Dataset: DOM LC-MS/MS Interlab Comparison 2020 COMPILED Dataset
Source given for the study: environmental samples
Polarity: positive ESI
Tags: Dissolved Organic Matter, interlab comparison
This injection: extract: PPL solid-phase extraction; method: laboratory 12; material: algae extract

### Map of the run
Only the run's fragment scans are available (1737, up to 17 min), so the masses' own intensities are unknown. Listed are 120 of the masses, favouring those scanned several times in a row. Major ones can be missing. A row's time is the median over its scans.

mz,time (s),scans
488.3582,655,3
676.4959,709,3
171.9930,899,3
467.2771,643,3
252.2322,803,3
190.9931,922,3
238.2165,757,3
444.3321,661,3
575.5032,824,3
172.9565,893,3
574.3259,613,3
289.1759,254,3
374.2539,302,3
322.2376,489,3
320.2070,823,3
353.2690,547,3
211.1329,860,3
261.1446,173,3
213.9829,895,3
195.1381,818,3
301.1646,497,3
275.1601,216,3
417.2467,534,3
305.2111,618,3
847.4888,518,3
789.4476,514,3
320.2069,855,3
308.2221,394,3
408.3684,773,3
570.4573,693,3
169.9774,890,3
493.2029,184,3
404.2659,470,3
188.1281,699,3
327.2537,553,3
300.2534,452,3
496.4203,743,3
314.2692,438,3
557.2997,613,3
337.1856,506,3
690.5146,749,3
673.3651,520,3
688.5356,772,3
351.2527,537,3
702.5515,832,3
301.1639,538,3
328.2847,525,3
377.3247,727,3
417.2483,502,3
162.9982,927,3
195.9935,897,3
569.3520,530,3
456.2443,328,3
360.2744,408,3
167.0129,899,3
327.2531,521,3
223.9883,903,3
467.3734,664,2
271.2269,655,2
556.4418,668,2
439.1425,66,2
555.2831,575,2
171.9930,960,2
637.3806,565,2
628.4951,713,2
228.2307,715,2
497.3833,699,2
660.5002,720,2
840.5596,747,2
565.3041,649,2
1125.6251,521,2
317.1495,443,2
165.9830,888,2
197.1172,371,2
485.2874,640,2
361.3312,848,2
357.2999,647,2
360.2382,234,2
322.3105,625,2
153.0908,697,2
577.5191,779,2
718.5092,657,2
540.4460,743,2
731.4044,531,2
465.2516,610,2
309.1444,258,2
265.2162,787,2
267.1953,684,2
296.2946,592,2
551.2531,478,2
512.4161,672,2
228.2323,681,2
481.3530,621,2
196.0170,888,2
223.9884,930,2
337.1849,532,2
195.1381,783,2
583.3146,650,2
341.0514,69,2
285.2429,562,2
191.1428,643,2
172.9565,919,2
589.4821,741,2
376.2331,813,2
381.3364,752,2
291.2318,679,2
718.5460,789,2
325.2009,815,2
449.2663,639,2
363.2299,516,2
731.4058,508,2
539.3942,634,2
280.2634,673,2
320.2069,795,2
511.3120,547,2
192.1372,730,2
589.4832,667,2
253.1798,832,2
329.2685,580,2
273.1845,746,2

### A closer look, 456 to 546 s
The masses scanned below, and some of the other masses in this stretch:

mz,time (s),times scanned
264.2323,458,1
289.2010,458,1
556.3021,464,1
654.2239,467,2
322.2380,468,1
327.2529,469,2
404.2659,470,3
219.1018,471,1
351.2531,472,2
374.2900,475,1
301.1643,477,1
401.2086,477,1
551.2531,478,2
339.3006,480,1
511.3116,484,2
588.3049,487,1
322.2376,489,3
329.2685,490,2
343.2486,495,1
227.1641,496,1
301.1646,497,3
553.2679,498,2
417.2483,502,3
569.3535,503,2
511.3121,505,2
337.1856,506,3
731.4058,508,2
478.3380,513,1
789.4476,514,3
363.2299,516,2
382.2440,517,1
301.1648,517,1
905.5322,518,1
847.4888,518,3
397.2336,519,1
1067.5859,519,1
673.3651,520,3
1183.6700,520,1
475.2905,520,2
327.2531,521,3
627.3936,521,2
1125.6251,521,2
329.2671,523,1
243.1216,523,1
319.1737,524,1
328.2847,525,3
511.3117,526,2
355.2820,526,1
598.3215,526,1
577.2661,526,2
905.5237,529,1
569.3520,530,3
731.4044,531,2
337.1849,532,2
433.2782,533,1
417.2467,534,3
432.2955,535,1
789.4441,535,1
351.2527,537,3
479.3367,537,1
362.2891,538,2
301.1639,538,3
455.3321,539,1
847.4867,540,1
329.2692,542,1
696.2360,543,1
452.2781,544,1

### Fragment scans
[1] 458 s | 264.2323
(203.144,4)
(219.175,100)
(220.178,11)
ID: Ion formula C17H30NO+; adduct and structure open.
Peak formulas, by exact mass: m/z 219.175 C15H23O+

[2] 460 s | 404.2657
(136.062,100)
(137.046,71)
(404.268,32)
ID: C21H34N5O3+; most likely C21H33N5O3 as [M+H]+. No structure assigned. Likely class: Imidazopyrimidines.
Ranked candidates for C21H33N5O3 [M+H]+: O=C(O)CCCCCCCCCCCCCCC(=O)Nc1ncnc2nc[nH]c12 (in silico) (0.20); not listed (0.80)
Peak formulas, by exact mass: m/z 136.062 C5H6N5+; m/z 137.046 C5H5N4O+; m/z 404.268 C21H34N5O3+ precursor

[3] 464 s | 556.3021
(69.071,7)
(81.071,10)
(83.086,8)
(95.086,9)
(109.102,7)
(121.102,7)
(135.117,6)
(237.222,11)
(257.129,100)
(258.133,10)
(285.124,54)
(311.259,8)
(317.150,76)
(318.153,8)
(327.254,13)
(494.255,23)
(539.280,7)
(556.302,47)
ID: Best ion formula, uncertain: C30H42N3O7+.
Ranked candidates for C30H41N3O7 [M+H]+: C=Cc1cccc2c1CN(C(=O)OC1CC(C(=O)OC)N(C(=O)C(NC(=O)OC(C)(C)C)C3CCCCC3)C1)C2 (0.38); C=CCCCCOC(=O)NC(C(=O)N1CC(OC(=O)N2Cc3cccc(C=C)c3C2)CC1C(=O)OC)C(C)(C)C (0.03); not listed (0.59)
Peak formulas, by exact mass: m/z 69.071 C5H9+; m/z 81.071 C6H9+; m/z 83.086 C6H11+; m/z 95.086 C7H11+; m/z 109.102 C8H13+; m/z 237.222 C16H29O+; m/z 285.124 C16H17N2O3+; m/z 317.150 C17H21N2O4+; m/z 327.254 C19H35O4+; m/z 494.255 C29H36NO6+; m/z 539.280 C30H39N2O7+; m/z 556.302 C30H42N3O7+ precursor

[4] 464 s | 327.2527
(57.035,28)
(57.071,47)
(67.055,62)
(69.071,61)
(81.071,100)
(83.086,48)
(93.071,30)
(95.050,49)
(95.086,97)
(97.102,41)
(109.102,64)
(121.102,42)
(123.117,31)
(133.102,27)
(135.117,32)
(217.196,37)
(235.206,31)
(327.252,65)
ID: Level 3: C19H34O4 | [M+H]+ | Avocadyne Acetate or isomer | C#CCCCCCCCCCCCC(O)CC(O)COC(C)=O Ambiguous: Nephromopsic acid fits too. Compound class: Lipids and lipid-like molecules > Fatty Acyls.
Peak formulas, by exact mass: m/z 57.071 C4H9+; m/z 67.055 C5H7+; m/z 69.071 C5H9+; m/z 81.071 C6H9+; m/z 83.086 C6H11+; m/z 93.071 C7H9+; m/z 95.050 C6H7O+; m/z 95.086 C7H11+; m/z 97.102 C7H13+; m/z 109.102 C8H13+; m/z 327.252 C19H35O4+ precursor

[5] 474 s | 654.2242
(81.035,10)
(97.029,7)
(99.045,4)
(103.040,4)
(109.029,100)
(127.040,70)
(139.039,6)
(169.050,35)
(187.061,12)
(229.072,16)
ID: C26H40NO18+; most likely C26H36O18 as [M+NH4]+. No structure assigned. Likely class: Organooxygen compounds.
Ranked candidates for C26H36O18 [M+NH4]+: CC(=O)OCC1OC(OC2(COC(C)=O)OC(CO)C(OC(C)=O)C2OC(C)=O)C(OC(C)=O)C(OC(C)=O)C1OC(C)=O (0.06); CC(=O)OCC1OC(OC2C(OC(C)=O)OC(COC(C)=O)C(OC(C)=O)C2OC(C)=O)C(O)C(OC(C)=O)C1OC(C)=O (0.05); CC(=O)OCC1OC(OC2C(COC(C)=O)OC(OC(C)=O)C(OC(C)=O)C2OC(C)=O)C(OC(C)=O)C(OC(C)=O)C1O (0.04); CC(=O)OCC1OC(OC(C)=O)C(O)C(OC(C)=O)C1OC1OC(COC(C)=O)C(OC(C)=O)C(OC(C)=O)C1OC(C)=O (0.03); not listed (0.82)
Peak formulas, by exact mass: m/z 81.035 C5H5O+; m/z 97.029 C5H5O2+; m/z 99.045 C5H7O2+; m/z 103.040 C4H7O3+; m/z 109.029 C6H5O2+; m/z 127.040 C6H7O3+; m/z 139.039 C7H7O3+; m/z 169.050 C8H9O4+; m/z 187.061 C8H11O5+; m/z 229.072 C10H13O6+

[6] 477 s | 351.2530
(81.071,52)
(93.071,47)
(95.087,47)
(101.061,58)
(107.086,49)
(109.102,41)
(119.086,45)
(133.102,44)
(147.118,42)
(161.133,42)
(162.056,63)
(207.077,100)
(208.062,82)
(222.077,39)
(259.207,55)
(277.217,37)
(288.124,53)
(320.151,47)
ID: C21H35O4+; most likely C21H34O4 as [M+H]+. No structure assigned.
Peak formulas, by exact mass: m/z 81.071 C6H9+; m/z 93.071 C7H9+; m/z 95.087 C7H11+; m/z 101.061 C5H9O2+; m/z 107.086 C8H11+; m/z 109.102 C8H13+; m/z 119.086 C9H11+; m/z 147.118 C11H15+; m/z 161.133 C12H17+; m/z 259.207 C18H27O+; m/z 277.217 C18H29O2+

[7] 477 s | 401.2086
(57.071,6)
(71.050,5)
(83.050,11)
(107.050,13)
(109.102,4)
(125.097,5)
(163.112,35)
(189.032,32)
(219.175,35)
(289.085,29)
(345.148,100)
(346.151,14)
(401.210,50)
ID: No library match. Formula candidates: C20H34O6P+ 0.37. Neutral losses: C4H8 to 345.148. Low-mass fragments fit 107.050 C7H7O+, 83.050 C5H7O+.

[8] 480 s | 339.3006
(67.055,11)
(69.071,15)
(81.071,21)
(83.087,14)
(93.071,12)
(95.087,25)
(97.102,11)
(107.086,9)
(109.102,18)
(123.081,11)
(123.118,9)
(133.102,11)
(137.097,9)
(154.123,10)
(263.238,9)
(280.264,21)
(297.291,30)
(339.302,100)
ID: Formula C20H38N2O2 ([M+H]+), rings plus double bonds: 3. No structure assigned.
Peak formulas, by exact mass: m/z 67.055 C5H7+; m/z 69.071 C5H9+; m/z 81.071 C6H9+; m/z 83.087 C6H11+; m/z 93.071 C7H9+; m/z 95.087 C7H11+; m/z 97.102 C7H13+; m/z 107.086 C8H11+; m/z 109.102 C8H13+; m/z 154.123 C9H16NO+; m/z 263.238 C18H31O+; m/z 280.264 C18H34NO+; m/z 297.291 C18H37N2O+; m/z 339.302 C20H39N2O2+ precursor

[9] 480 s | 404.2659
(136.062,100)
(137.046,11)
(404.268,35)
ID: C21H34N5O3+; most likely C21H33N5O3 as [M+H]+. No structure assigned. Likely class: Imidazopyrimidines.
Ranked candidates for C21H33N5O3 [M+H]+: O=C(O)CCCCCCCCCCCCCCC(=O)Nc1ncnc2nc[nH]c12 (in silico) (0.20); not listed (0.80)
Peak formulas, by exact mass: m/z 136.062 C5H6N5+; m/z 137.046 C5H5N4O+; m/z 404.268 C21H34N5O3+ precursor

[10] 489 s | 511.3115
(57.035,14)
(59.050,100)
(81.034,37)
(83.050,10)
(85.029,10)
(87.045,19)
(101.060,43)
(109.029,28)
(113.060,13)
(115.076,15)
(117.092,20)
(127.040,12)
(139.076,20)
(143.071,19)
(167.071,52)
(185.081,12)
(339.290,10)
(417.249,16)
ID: Best ion formula, uncertain: C24H47O11+.
Peak formulas, by exact mass: m/z 57.035 C3H5O+; m/z 59.050 C3H7O+; m/z 81.034 C5H5O+; m/z 83.050 C5H7O+; m/z 85.029 C4H5O2+; m/z 87.045 C4H7O2+; m/z 101.060 C5H9O2+; m/z 109.029 C6H5O2+; m/z 113.060 C6H9O2+; m/z 115.076 C6H11O2+; m/z 117.092 C6H13O2+; m/z 127.040 C6H7O3+; m/z 139.076 C8H11O2+; m/z 143.071 C7H11O3+; m/z 167.071 C9H11O3+; m/z 185.081 C9H13O4+

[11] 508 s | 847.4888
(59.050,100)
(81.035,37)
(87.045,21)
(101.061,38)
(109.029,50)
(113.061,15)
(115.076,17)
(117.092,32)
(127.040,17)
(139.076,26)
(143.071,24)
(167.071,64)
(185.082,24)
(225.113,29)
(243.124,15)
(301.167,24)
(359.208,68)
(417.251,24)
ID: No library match. No confident formula. Low-mass fragments fit 143.071 C7H11O3+, 127.040 C6H7O3+, 117.092 C6H13O2+, 115.076 C6H11O2+, 113.061 C6H9O2+, 109.029 C6H5O2+, 101.061 C5H9O2+, 87.045 C4H7O2+, 81.035 C5H5O+.

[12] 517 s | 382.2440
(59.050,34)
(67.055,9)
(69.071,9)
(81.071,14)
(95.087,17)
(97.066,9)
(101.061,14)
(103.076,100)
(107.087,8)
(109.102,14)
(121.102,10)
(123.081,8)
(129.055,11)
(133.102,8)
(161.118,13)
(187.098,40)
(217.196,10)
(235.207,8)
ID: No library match. No confident formula. Low-mass fragments fit 161.118 C8H17O3+, 129.055 C6H9O3+, 109.102 C8H13+, 107.087 C8H11+, 103.076 C5H11O2+, 101.061 C5H9O2+, 97.066 C6H9O+, 95.087 C7H11+, 81.071 C6H9+.

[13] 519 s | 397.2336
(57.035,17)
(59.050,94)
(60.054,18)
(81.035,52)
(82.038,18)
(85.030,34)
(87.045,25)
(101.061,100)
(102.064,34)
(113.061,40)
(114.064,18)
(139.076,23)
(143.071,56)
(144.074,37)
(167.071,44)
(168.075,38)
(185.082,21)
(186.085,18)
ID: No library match. No confident formula. Low-mass fragments fit 143.071 C7H11O3+, 113.061 C6H9O2+, 101.061 C5H9O2+, 87.045 C4H7O2+, 85.030 C4H5O2+, 81.035 C5H5O+.

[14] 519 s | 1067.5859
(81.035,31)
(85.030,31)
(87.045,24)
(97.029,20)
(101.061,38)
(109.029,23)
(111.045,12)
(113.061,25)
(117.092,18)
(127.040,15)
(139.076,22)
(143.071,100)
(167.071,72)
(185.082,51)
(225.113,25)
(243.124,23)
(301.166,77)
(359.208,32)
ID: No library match. No confident formula. Low-mass fragments fit 143.071 C7H11O3+, 127.040 C6H7O3+, 117.092 C6H13O2+, 113.061 C6H9O2+, 111.045 C6H7O2+, 109.029 C6H5O2+, 101.061 C5H9O2+, 97.029 C5H5O2+, 87.045 C4H7O2+, 85.030 C4H5O2+, 81.035 C5H5O+.

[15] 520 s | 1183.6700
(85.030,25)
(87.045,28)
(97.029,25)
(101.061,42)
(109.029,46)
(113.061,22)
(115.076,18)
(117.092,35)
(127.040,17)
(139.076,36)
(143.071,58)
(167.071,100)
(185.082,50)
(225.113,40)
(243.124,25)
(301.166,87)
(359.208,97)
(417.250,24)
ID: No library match. No confident formula. Low-mass fragments fit 143.071 C7H11O3+, 127.040 C6H7O3+, 117.092 C6H13O2+, 115.076 C6H11O2+, 113.061 C6H9O2+, 109.029 C6H5O2+, 101.061 C5H9O2+, 97.029 C5H5O2+, 87.045 C4H7O2+, 85.030 C4H5O2+.

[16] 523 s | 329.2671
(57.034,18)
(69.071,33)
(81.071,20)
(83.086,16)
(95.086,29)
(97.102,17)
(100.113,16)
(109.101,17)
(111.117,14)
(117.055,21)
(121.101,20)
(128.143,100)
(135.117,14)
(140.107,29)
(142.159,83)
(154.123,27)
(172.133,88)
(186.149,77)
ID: Best ion formula, uncertain: C19H37O4+. Some main peaks are unassigned, so the spectrum may be mixed.

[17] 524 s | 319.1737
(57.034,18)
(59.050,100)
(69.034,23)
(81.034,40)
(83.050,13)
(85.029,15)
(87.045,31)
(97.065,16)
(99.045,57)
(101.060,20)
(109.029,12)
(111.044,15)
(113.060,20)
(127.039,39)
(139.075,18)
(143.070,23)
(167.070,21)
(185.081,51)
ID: C15H27O7+; most likely C15H26O7 as [M+H]+. No structure assigned.
Peak formulas, by exact mass: m/z 57.034 C3H5O+; m/z 59.050 C3H7O+; m/z 69.034 C4H5O+; m/z 81.034 C5H5O+; m/z 83.050 C5H7O+; m/z 85.029 C4H5O2+; m/z 87.045 C4H7O2+; m/z 97.065 C6H9O+; m/z 99.045 C5H7O2+; m/z 101.060 C5H9O2+; m/z 109.029 C6H5O2+; m/z 111.044 C6H7O2+; m/z 113.060 C6H9O2+; m/z 127.039 C6H7O3+; m/z 139.075 C8H11O2+

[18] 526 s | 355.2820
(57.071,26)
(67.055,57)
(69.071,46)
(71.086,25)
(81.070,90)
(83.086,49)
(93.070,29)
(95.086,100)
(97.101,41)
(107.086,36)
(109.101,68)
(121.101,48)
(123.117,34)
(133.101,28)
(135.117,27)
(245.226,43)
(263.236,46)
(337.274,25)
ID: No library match. No confident formula. Neutral losses: H2O to 337.274. Low-mass fragments fit 109.101 C8H13+, 107.086 C8H11+, 97.101 C7H13+, 95.086 C7H11+, 93.070 C7H9+, 83.086 C6H11+, 81.070 C6H9+, 71.086 C5H11+, 69.071 C5H9+, 67.055 C5H7+, 57.071 C4H9+.

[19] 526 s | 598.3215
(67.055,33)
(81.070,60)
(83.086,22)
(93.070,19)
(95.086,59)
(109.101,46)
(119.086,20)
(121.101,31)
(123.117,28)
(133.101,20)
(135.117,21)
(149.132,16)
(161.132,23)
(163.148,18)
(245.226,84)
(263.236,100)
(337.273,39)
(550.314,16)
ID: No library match. No confident formula. Low-mass fragments fit 109.101 C8H13+, 95.086 C7H11+, 93.070 C7H9+, 83.086 C6H11+, 81.070 C6H9+, 67.055 C5H7+.

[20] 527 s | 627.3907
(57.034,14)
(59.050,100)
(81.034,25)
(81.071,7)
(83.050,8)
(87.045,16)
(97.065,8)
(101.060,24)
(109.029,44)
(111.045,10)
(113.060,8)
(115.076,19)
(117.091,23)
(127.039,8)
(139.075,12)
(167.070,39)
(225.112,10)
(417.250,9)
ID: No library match. No confident formula. Low-mass fragments fit 111.045 C6H7O2+, 109.029 C6H5O2+, 101.060 C5H9O2+, 97.065 C6H9O+, 87.045 C4H7O2+, 83.050 C5H7O+, 81.071 C6H9+, 81.034 C5H5O+, 59.050 C3H7O+, 57.034 C3H5O+.

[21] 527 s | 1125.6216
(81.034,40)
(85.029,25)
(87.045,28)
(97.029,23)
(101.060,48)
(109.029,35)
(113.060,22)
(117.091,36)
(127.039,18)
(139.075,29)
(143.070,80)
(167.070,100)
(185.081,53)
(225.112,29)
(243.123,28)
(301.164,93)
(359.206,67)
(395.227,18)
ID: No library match. No confident formula. Low-mass fragments fit 109.029 C6H5O2+, 101.060 C5H9O2+, 97.029 C5H5O2+, 87.045 C4H7O2+, 85.029 C4H5O2+, 81.034 C5H5O+.

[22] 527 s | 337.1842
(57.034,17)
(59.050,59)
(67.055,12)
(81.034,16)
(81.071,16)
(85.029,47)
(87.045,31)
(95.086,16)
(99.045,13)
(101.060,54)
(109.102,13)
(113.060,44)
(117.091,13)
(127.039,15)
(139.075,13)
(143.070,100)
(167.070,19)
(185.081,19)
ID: C15H29O8+; most likely C15H28O8 as [M+H]+. No structure assigned.
Peak formulas, by exact mass: m/z 57.034 C3H5O+; m/z 59.050 C3H7O+; m/z 67.055 C5H7+; m/z 81.034 C5H5O+; m/z 81.071 C6H9+; m/z 85.029 C4H5O2+; m/z 87.045 C4H7O2+; m/z 95.086 C7H11+; m/z 99.045 C5H7O2+; m/z 101.060 C5H9O2+; m/z 109.102 C8H13+; m/z 113.060 C6H9O2+; m/z 117.091 C6H13O2+; m/z 127.039 C6H7O3+; m/z 143.070 C7H11O3+

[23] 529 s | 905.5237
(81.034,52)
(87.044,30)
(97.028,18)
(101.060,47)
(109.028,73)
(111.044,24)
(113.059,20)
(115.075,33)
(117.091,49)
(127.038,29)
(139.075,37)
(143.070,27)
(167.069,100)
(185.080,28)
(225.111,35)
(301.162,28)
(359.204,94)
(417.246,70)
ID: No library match. No confident formula. Low-mass fragments fit 87.044 C4H7O2+, 81.034 C5H5O+.

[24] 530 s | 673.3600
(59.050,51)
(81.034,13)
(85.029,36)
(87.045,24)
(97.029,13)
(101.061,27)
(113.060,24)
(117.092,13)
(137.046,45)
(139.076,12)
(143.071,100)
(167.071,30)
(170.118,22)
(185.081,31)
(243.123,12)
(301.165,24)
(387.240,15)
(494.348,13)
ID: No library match. No confident formula. Low-mass fragments fit 117.092 C6H13O2+, 113.060 C6H9O2+, 101.061 C5H9O2+, 97.029 C5H5O2+, 87.045 C4H7O2+, 85.029 C4H5O2+, 81.034 C5H5O+.

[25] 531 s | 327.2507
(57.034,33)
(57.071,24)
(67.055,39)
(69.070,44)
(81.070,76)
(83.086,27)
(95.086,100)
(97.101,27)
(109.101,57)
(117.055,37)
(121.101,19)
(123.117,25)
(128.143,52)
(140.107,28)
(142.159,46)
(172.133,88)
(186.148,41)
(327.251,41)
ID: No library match. No confident formula. Low-mass fragments fit 97.101 C7H13+, 95.086 C7H11+, 83.086 C6H11+, 81.070 C6H9+, 69.070 C5H9+, 67.055 C5H7+, 57.071 C4H9+, 57.034 C3H5O+.

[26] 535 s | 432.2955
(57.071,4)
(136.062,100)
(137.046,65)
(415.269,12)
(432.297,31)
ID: C23H38N5O3+; most likely C23H37N5O3 as [M+H]+. No structure assigned.
Ranked candidates for C23H37N5O3 [M+H]+: O=C(O)CCCCCCCCCCCCCCCCC(=O)Nc1ncnc2nc[nH]c12 (in silico) (0.13); 9-(6-aminopurin-9-yl)-8-oxooctadecanoic acid, CCCCCCCCCC(C(=O)CCCCCCC(=O)O)n1cnc2c(N)ncnc21 (0.05); 10-(6-aminopurin-9-yl)-8-oxooctadecanoic acid, CCCCCCCCC(CC(=O)CCCCCCC(=O)O)n1cnc2c(N)ncnc21 (0.03); not listed (0.79)
Peak formulas, by exact mass: m/z 57.071 C4H9+; m/z 136.062 C5H6N5+; m/z 137.046 C5H5N4O+; m/z 432.297 C23H38N5O3+ precursor

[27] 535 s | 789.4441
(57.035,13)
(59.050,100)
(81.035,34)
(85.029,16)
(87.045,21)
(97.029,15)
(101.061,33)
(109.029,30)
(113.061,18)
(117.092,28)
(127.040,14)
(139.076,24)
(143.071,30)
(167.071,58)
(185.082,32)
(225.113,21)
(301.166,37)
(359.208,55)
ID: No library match. No confident formula. Low-mass fragments fit 143.071 C7H11O3+, 127.040 C6H7O3+, 117.092 C6H13O2+, 113.061 C6H9O2+, 109.029 C6H5O2+, 101.061 C5H9O2+, 97.029 C5H5O2+, 87.045 C4H7O2+, 85.029 C4H5O2+, 81.035 C5H5O+.

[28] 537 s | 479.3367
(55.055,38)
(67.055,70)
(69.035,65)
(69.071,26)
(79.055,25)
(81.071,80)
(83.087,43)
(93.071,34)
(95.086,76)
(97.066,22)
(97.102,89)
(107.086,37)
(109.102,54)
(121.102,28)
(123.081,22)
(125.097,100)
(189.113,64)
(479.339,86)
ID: Ion formula C28H47O6+; adduct and structure open.
Peak formulas, by exact mass: m/z 55.055 C4H7+; m/z 67.055 C5H7+; m/z 69.035 C4H5O+; m/z 69.071 C5H9+; m/z 79.055 C6H7+; m/z 81.071 C6H9+; m/z 83.087 C6H11+; m/z 93.071 C7H9+; m/z 95.086 C7H11+; m/z 97.066 C6H9O+; m/z 97.102 C7H13+; m/z 107.086 C8H11+; m/z 109.102 C8H13+; m/z 189.113 C9H17O4+; m/z 479.339 C28H47O6+ precursor

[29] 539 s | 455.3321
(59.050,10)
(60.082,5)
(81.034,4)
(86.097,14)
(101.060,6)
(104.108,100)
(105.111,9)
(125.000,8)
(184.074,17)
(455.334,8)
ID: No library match. No confident formula. Low-mass fragments fit 104.108 C5H14NO+, 101.060 C5H9O2+, 86.097 C5H12N+, 60.082 C3H10N+, 59.050 C3H7O+. Commonly read as 104.108 (choline), though other structures fit.

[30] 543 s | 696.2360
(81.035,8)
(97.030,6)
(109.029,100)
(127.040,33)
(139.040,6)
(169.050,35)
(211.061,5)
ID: C28H42NO19+; most likely C28H38O19 as [M+NH4]+. No structure assigned.
Peak formulas, by exact mass: m/z 81.035 C5H5O+; m/z 97.030 C5H5O2+; m/z 109.029 C6H5O2+; m/z 127.040 C6H7O3+; m/z 139.040 C7H7O3+; m/z 169.050 C8H9O4+; m/z 211.061 C10H11O5+

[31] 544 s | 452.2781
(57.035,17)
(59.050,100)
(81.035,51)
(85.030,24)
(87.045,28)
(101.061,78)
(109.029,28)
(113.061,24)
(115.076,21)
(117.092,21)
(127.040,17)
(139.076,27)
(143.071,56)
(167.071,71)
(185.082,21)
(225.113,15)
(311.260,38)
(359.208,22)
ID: lysophosphatidylethanolamine; LPE 16:1; C21H42NO7P; [M+H]+.
Peak formulas, by exact mass: m/z 57.035 C3H5O+; m/z 59.050 C3H7O+; m/z 81.035 C5H5O+; m/z 85.030 C4H5O2+; m/z 87.045 C4H7O2+; m/z 101.061 C5H9O2+; m/z 109.029 C6H5O2+; m/z 113.061 C6H9O2+; m/z 115.076 C6H11O2+; m/z 117.092 C6H13O2+; m/z 127.040 C6H7O3+; m/z 139.076 C8H11O2+; m/z 143.071 C7H11O3+; m/z 167.071 C9H11O3+; m/z 185.082 C9H13O4+; m/z 225.113 C12H17O4+; m/z 311.260 C19H35O3+

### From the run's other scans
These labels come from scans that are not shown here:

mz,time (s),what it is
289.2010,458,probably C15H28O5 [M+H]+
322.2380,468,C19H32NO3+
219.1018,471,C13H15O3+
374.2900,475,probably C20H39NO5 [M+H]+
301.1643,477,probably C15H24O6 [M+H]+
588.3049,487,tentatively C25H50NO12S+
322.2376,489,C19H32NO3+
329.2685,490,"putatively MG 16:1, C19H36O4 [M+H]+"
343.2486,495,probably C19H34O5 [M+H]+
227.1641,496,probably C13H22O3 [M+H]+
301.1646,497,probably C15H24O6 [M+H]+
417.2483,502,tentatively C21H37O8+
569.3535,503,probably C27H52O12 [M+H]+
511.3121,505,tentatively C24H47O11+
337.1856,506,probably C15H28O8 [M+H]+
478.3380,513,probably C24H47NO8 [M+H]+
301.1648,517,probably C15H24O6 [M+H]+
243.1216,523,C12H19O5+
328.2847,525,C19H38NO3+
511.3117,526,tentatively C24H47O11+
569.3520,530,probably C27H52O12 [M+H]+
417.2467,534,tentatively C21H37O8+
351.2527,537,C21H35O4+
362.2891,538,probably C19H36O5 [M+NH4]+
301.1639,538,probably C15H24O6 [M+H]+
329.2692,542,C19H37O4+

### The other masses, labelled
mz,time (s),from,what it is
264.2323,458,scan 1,C17H30NO+
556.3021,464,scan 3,tentatively C30H42N3O7+
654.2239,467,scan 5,probably C26H36O18 [M+NH4]+
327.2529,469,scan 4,"tentatively Avocadyne Acetate or an isomer, C19H34O4 [M+H]+"
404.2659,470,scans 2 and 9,probably C21H33N5O3 [M+H]+
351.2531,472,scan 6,probably C21H34O4 [M+H]+
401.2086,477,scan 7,unlabelled
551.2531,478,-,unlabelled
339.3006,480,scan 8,probably C20H38N2O2 [M+H]+
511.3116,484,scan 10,tentatively C24H47O11+
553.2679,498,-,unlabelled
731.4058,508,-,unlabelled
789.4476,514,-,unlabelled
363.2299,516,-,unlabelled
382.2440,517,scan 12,unlabelled
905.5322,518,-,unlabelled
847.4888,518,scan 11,unlabelled
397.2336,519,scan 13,unlabelled
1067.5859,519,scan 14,unlabelled
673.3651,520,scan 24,unlabelled
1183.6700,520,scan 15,unlabelled
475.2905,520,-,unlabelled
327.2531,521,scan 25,unlabelled
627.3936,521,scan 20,unlabelled
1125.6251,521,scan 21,unlabelled
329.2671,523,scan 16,tentatively C19H37O4+ (the spectrum may be mixed)
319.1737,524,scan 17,probably C15H26O7 [M+H]+
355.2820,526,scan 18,unlabelled
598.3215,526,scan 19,unlabelled
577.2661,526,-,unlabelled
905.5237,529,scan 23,unlabelled
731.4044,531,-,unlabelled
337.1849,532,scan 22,probably C15H28O8 [M+H]+
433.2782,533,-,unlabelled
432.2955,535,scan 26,probably C23H37N5O3 [M+H]+
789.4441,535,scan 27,unlabelled
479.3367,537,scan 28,C28H47O6+
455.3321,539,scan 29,unlabelled
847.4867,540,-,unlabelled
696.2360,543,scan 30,probably C28H38O19 [M+NH4]+
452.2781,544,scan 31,"LPE 16:1, C21H42NO7P [M+H]+"